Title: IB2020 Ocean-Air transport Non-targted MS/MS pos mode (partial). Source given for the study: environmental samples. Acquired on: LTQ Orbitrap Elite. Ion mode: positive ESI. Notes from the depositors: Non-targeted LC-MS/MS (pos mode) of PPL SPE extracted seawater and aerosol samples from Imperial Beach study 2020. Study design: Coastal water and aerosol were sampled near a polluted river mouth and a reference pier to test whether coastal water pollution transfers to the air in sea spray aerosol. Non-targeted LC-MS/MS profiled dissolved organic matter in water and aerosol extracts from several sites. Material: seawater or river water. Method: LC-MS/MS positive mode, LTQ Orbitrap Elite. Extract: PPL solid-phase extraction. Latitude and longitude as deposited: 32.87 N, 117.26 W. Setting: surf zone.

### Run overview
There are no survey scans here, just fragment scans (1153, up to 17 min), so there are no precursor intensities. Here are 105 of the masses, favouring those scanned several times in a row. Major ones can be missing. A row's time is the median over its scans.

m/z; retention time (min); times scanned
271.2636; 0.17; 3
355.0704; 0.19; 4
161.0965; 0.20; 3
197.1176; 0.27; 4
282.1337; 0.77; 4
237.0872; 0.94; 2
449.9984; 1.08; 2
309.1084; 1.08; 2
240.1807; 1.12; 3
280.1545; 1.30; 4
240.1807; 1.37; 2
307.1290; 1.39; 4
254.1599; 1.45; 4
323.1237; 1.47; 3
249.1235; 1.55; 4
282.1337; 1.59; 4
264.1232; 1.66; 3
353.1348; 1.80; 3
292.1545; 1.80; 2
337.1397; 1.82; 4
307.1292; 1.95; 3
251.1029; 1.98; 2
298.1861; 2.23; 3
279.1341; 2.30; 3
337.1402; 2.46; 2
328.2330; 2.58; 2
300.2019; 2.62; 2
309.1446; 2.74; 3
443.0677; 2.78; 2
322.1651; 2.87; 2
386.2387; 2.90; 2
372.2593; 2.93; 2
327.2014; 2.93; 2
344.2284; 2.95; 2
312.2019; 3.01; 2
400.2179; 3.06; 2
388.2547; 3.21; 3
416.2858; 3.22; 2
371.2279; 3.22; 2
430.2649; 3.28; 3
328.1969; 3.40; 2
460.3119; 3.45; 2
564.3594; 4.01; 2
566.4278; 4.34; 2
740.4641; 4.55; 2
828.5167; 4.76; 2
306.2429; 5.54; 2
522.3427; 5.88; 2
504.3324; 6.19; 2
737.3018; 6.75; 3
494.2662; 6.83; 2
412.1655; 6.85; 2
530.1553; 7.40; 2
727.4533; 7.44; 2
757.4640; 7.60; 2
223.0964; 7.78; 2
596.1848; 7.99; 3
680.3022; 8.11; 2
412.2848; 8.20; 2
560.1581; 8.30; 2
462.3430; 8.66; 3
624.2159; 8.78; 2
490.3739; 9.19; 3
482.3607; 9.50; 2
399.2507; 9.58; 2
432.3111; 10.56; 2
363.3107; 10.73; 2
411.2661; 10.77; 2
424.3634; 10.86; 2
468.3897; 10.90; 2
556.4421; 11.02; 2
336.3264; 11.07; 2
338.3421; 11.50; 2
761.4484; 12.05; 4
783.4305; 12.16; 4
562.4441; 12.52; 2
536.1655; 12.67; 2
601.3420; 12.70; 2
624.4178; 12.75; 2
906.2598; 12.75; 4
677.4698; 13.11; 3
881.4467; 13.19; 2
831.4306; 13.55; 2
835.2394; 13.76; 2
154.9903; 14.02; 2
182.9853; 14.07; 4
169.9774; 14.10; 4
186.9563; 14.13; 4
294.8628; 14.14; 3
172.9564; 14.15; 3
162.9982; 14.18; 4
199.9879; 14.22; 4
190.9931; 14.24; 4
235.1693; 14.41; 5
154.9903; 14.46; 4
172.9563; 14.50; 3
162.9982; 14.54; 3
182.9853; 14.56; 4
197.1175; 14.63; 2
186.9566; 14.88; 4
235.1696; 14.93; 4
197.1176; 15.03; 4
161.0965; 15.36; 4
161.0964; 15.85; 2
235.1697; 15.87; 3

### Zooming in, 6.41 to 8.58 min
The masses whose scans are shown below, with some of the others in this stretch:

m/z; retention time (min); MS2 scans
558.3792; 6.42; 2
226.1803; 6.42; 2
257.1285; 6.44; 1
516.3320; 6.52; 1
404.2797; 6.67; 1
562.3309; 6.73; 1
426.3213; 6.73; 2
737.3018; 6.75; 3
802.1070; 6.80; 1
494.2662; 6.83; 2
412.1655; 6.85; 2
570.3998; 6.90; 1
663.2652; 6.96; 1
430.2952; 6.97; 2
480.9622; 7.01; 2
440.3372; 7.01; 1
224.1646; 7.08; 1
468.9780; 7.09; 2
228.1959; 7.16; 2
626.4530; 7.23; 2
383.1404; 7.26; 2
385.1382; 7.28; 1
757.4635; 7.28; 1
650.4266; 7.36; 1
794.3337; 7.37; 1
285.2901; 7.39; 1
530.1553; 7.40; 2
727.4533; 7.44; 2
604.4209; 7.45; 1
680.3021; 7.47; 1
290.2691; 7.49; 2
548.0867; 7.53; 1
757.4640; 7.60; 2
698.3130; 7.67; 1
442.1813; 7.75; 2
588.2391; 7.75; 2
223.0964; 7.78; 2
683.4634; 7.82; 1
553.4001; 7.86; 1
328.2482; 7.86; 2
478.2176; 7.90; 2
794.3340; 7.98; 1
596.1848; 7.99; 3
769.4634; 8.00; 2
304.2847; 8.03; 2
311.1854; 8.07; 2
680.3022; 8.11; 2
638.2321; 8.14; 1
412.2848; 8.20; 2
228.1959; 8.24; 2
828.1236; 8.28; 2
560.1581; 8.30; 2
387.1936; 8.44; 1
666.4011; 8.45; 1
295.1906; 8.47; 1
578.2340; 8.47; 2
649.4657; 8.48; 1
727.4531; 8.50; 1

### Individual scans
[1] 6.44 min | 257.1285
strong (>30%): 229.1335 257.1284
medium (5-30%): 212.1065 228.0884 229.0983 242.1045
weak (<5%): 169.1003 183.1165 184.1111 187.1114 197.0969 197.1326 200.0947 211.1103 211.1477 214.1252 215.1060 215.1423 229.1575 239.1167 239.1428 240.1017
Composition C15H17N2O2+; not identified further. (p = 1.00).
Peaks: 257.1284 = C15H17N2O2+ precursor; 242.1045 = C14H14N2O2+•; 240.1017 = C15H14NO2+ (NH3 lost); 239.1167 = C15H15N2O+ (H2O lost); 229.1335 = C14H17N2O+ (CO lost); 228.0884 = C13H12N2O2+•; 215.1060 = C14H15O2+ (CH2N2 lost); 212.1065 = C14H14NO+ (CH3NO lost); 184.1111 = C13H14N+ (C2H3NO2 lost); 183.1165 = C14H15+ (CH2N2O2 lost)

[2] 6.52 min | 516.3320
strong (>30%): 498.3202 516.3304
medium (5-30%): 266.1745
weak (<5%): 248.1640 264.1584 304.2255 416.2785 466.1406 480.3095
Composition C30H46NO6+; not identified further. (p = 1.00).
Peaks: 516.3304 = C30H46NO6+ precursor; 498.3202 = C30H44NO5+ (H2O lost); 416.2785 = C25H38NO4+; 266.1745 = C15H24NO3+

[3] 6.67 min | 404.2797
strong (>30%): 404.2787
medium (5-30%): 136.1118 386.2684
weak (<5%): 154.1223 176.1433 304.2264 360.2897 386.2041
Composition C24H38NO4+; not identified further. (p = 0.99).
Peaks: 404.2787 = C24H38NO4+ precursor; 386.2684 = C24H36NO3+ (H2O lost); 304.2264 = C19H30NO2+; 154.1223 = C9H16NO+; 136.1118 = C9H14N+

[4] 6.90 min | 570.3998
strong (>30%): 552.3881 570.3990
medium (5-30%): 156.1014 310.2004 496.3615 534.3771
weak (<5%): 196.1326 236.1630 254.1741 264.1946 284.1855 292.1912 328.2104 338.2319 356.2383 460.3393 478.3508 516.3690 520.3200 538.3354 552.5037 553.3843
Ion C31H56NO8+, likely [M+H]+ of C31H55NO8; structure open. (p = 0.75).
Peaks: 570.3990 = C31H56NO8+ precursor; 552.3881 = C31H54NO7+ (H2O lost); 534.3771 = C31H52NO6+ (2 H2O lost); 496.3615 = C28H50NO6+ (C3H6O2 lost); 478.3508 = C28H48NO5+ (C3H8O3 lost); 338.2319 = C19H32NO4+; 328.2104 = C17H30NO5+; 310.2004 = C17H28NO4+; 284.1855 = C15H26NO4+; 156.1014 = C8H14NO2+

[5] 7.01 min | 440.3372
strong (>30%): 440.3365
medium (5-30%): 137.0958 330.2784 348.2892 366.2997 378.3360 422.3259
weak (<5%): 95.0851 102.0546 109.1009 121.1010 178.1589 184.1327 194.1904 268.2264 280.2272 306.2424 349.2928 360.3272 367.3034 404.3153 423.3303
Composition C25H46NO5+; not identified further. (p = 0.97).
Peaks: 440.3365 = C25H46NO5+ precursor; 422.3259 = C25H44NO4+ (H2O lost); 404.3153 = C25H42NO3+ (2 H2O lost); 378.3360 = C24H44NO2+ (CH2O3 lost); 366.2997 = C22H40NO3+ (C3H6O2 lost); 348.2892 = C22H38NO2+ (C3H8O3 lost); 330.2784 = C22H36NO+; 306.2424 = C19H32NO2+; 280.2272 = C17H30NO2+; 268.2264 = C16H30NO2+; 194.1904 = C13H24N+; 184.1327 = C10H18NO2+; 178.1589 = C12H20N+; 137.0958 = C9H13O+; 121.1010 = C9H13+; 109.1009 = C8H13+; 102.0546 = C4H8NO2+; 95.0851 = C7H11+

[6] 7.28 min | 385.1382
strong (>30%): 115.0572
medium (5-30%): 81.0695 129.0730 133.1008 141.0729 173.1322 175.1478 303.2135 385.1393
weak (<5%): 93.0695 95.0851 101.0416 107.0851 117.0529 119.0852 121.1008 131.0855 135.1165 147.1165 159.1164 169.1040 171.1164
Fragments with one fitting formula: 173.1322 C13H17+, 133.1008 C10H13+, 81.0695 C6H9+. No formula scored well. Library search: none.

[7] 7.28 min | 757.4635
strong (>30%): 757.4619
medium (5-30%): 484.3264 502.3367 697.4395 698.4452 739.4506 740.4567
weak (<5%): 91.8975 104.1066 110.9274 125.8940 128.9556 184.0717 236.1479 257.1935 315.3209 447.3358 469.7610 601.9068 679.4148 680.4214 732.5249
Best ion formula, uncertain: C42H65N2O10+. A better scan would help confirm this. (p = 0.82).
Peaks: 757.4619 = C42H65N2O10+ precursor; 740.4567 = C42H64N2O9+•; 739.4506 = C42H63N2O9+ (H2O lost); 697.4395 = C40H61N2O8+ (C2H4O2 lost); 680.4214 = C36H60N2O10+•; 679.4148 = C36H59N2O10+ (C6H6 lost); 502.3367 = C26H48NO8+; 484.3264 = C26H46NO7+; 447.3358 = C30H43N2O+; 236.1479 = C10H22NO5+; 104.1066 = C5H14NO+

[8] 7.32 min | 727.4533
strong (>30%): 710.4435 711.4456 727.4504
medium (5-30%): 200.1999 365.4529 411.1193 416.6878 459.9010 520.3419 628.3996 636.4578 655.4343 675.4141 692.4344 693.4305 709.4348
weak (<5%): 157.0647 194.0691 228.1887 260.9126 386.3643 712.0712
Best ion formula, uncertain: C41H63N2O9+. A better scan would help confirm this.

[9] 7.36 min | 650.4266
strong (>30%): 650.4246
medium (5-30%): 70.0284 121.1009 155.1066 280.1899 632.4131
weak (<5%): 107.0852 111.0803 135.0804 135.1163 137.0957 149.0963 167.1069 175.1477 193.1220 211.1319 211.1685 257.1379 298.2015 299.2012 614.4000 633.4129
Best ion formula, uncertain: C36H60NO9+. (p = 0.61).
Peaks: 650.4246 = C36H60NO9+ precursor; 632.4131 = C36H58NO8+ (H2O lost); 280.1899 = C16H26NO3+; 257.1379 = C13H21O5+; 211.1685 = C13H23O2+; 211.1319 = C12H19O3+; 193.1220 = C12H17O2+; 175.1477 = C13H19+; 167.1069 = C10H15O2+; 155.1066 = C9H15O2+; 149.0963 = C10H13O+; 137.0957 = C9H13O+; 135.1163 = C10H15+; 135.0804 = C9H11O+; 121.1009 = C9H13+; 111.0803 = C7H11O+; 107.0852 = C8H11+; 70.0284 = C3H4NO+

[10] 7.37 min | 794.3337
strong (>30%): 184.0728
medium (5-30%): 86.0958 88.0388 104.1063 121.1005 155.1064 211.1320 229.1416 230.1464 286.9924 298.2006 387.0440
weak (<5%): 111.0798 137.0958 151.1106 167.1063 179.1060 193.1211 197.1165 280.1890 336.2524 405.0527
Fragments with one fitting formula: 155.1064 C9H15O2+, 121.1005 C9H13+, 104.1063 C5H14NO+, 88.0388 C3H6NO2+, 86.0958 C5H12N+. No formula scored well. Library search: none.

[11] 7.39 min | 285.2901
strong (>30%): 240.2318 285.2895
[M+H]+ of C17H36N2O; a weak lead is N-[3-(Dimethylamino)propyl]dodecanamide, CCCCCCCCCCCC(=O)NCCCN(C)C or something close to it. A better scan would help confirm this. (p = 0.52).
Peaks: 285.2895 = C17H37N2O+ precursor; 240.2318 = C15H30NO+ (C2H7N lost)
Chance of each structure for C17H36N2O [M+H]+: 0.47 N-[3-(Dimethylamino)propyl]dodecanamide, CCCCCCCCCCCC(=O)NCCCN(C)C; 0.12 N-[2-(dimethylamino)ethyl]tridecanamide, CCCCCCCCCCCCC(=O)NCCN(C)C; 0.06 N-[3-(ethylamino)propyl]dodecanamide, CCCCCCCCCCCC(=O)NCCCNCC; 0.35 something else

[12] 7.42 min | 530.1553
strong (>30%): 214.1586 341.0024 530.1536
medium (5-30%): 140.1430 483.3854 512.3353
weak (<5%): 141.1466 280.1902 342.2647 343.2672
Fragments with one fitting formula: 140.1430 C9H18N+. Formula candidates: C24H30NNaO9P+, score 0.39; C19H34NO12P2+, score 0.29. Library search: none.

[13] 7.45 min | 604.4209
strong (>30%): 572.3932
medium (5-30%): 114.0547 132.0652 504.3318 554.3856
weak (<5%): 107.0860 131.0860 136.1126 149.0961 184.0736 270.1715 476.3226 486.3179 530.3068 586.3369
Composition C35H58NO7+; not identified further. (p = 0.97).
Peaks: 572.3932 = C34H54NO6+ (CH4O lost); 504.3318 = C29H46NO6+; 132.0652 = C5H10NO3+; 114.0547 = C5H8NO2+

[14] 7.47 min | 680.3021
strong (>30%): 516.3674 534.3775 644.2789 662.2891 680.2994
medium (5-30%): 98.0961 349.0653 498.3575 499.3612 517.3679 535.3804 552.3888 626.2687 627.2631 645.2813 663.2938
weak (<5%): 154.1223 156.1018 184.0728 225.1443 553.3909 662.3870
Losses from the precursor: H2O to 662.2891, 2 H2O to 644.2789, 3 H2O to 626.2687. Fragments with one fitting formula: 98.0961 C6H12N+. No formula scored well. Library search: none.

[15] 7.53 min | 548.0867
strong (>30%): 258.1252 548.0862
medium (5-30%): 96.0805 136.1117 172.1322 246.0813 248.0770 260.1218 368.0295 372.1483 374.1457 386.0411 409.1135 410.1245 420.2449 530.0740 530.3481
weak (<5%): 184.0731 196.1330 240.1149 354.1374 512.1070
Losses from the precursor: H2O to 530.0740. Formula candidates: C16H31KNO13S2+, score 0.65. The first would be C16H31NO13S2 as [M+K]+. If C16H31KNO13S2+: assigned product ions: 530.0740 C16H29KNO12S2+, 410.1245 C14H29KNO8S+, 386.0411 C8H20NO12S2+, 374.1457 C13H28NO9S+, 372.1483 C13H26NO11+, 368.0295 C8H18NO11S2+, 354.1374 C13H24NO10+, 258.1252 C14H21KNO+, 248.0770 C10H18NO2S2+, 246.0813 C6H16NO9+, 240.1149 C14H19KN+, 196.1330 C11H18NO2+, 172.1322 C9H18NO2+, 136.1117 C9H14N+, 96.0805 C6H10N+. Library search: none.

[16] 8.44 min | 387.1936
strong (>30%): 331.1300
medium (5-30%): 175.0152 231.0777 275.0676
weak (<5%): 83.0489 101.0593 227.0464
Best ion formula, uncertain: C21H32KO4+. This ion alone may not settle the call. (p = 0.54).
Peaks: 331.1300 = C17H24KO4+ (C4H8 lost); 275.0676 = C13H16KO4+; 231.0777 = C12H16KO2+; 175.0152 = C8H8KO2+; 83.0489 = C5H7O+

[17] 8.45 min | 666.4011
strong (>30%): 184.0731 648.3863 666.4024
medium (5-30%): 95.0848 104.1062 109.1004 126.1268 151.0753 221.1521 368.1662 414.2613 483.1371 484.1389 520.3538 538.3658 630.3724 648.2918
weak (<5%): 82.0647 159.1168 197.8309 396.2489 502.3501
Fragments with one fitting formula: 159.1168 C12H15+, 151.0753 C9H11O2+, 109.1004 C8H13+, 104.1062 C5H14NO+, 95.0848 C7H11+, 82.0647 C5H8N+. No formula scored well. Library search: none.

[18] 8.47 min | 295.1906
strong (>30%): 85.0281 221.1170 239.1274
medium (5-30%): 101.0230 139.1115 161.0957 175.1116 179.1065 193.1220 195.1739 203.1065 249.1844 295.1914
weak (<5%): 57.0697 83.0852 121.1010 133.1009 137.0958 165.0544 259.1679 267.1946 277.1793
Ion C17H27O4+, likely [M+H]+ of C17H26O4; structure open. (p = 0.87).
Peaks: 295.1914 = C17H27O4+ precursor; 249.1844 = C16H25O2+ (CH2O2 lost); 239.1274 = C13H19O4+ (C4H8 lost); 221.1170 = C13H17O3+ (C4H10O lost); 195.1739 = C13H23O+; 193.1220 = C12H17O2+; 179.1065 = C11H15O2+; 175.1116 = C12H15O+; 165.0544 = C9H9O3+; 161.0957 = C11H13O+; 139.1115 = C9H15O+; 133.1009 = C10H13+; 101.0230 = C4H5O3+; 85.0281 = C4H5O2+; 83.0852 = C6H11+

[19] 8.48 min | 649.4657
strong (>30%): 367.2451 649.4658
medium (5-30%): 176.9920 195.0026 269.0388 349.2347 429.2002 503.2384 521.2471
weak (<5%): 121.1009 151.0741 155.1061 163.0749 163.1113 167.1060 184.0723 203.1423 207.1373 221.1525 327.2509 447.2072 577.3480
Best ion formula, uncertain: C36H66NaO8+. This ion alone may not settle the call.

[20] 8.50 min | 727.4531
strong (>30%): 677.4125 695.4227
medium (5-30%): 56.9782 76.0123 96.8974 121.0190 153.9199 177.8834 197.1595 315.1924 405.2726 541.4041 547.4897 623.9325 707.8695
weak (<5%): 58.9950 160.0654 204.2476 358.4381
Ion C41H63N2O9+, likely [M+H]+ of C41H62N2O9; structure open. A better scan would help confirm this. (p = 0.71).
Peaks: 695.4227 = C40H59N2O8+ (CH4O lost); 677.4125 = C40H57N2O7+; 405.2726 = C23H37N2O4+

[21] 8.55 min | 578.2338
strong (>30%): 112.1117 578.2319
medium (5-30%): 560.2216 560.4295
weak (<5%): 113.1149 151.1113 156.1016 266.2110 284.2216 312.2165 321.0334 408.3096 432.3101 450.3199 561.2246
Losses from the precursor: H2O to 560.2216. Fragments with one fitting formula: 112.1117 C7H14N+. No formula scored well. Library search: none.

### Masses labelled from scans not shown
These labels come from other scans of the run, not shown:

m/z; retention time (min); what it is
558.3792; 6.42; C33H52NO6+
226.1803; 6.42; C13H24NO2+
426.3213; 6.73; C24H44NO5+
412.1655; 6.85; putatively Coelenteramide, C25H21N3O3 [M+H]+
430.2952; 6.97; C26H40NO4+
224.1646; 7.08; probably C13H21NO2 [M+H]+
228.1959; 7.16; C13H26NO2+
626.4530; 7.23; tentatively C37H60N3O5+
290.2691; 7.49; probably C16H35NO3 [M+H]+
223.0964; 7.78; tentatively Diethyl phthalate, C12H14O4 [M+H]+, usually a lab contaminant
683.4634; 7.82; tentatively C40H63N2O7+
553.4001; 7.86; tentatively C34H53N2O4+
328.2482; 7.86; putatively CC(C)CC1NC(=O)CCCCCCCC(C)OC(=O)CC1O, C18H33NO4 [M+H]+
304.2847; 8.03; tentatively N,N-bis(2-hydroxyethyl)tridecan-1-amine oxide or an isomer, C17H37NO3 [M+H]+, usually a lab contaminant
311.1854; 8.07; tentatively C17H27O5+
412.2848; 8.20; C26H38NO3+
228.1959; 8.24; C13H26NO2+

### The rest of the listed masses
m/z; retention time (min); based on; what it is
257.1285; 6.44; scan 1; C15H17N2O2+
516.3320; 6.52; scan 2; C30H46NO6+
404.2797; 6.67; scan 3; C24H38NO4+
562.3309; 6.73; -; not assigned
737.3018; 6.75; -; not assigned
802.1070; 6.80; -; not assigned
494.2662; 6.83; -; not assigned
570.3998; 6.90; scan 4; probably C31H55NO8 [M+H]+
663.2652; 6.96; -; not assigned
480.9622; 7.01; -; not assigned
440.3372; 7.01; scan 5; C25H46NO5+
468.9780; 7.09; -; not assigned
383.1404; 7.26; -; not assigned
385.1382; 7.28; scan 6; not assigned
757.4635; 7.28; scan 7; tentatively C42H65N2O10+
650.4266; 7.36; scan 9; tentatively C36H60NO9+
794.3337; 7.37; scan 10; not assigned
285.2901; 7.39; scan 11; tentatively N-[3-(Dimethylamino)propyl]dodecanamide or an isomer, C17H36N2O [M+H]+, usually a lab contaminant
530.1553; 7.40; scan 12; not assigned
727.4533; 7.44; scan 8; tentatively C41H63N2O9+
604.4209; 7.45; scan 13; C35H58NO7+
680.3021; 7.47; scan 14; not assigned
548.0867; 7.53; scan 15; not assigned
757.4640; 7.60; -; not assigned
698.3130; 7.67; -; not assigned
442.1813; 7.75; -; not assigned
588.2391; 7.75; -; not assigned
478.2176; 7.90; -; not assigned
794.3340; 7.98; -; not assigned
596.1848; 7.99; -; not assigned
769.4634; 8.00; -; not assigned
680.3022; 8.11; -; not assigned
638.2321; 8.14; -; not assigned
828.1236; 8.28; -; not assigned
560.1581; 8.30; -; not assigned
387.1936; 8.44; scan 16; tentatively C21H32KO4+
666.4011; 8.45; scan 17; not assigned
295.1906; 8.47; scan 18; probably C17H26O4 [M+H]+
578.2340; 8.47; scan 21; not assigned
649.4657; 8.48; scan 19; tentatively C36H66NaO8+
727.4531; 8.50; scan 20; probably C41H62N2O9 [M+H]+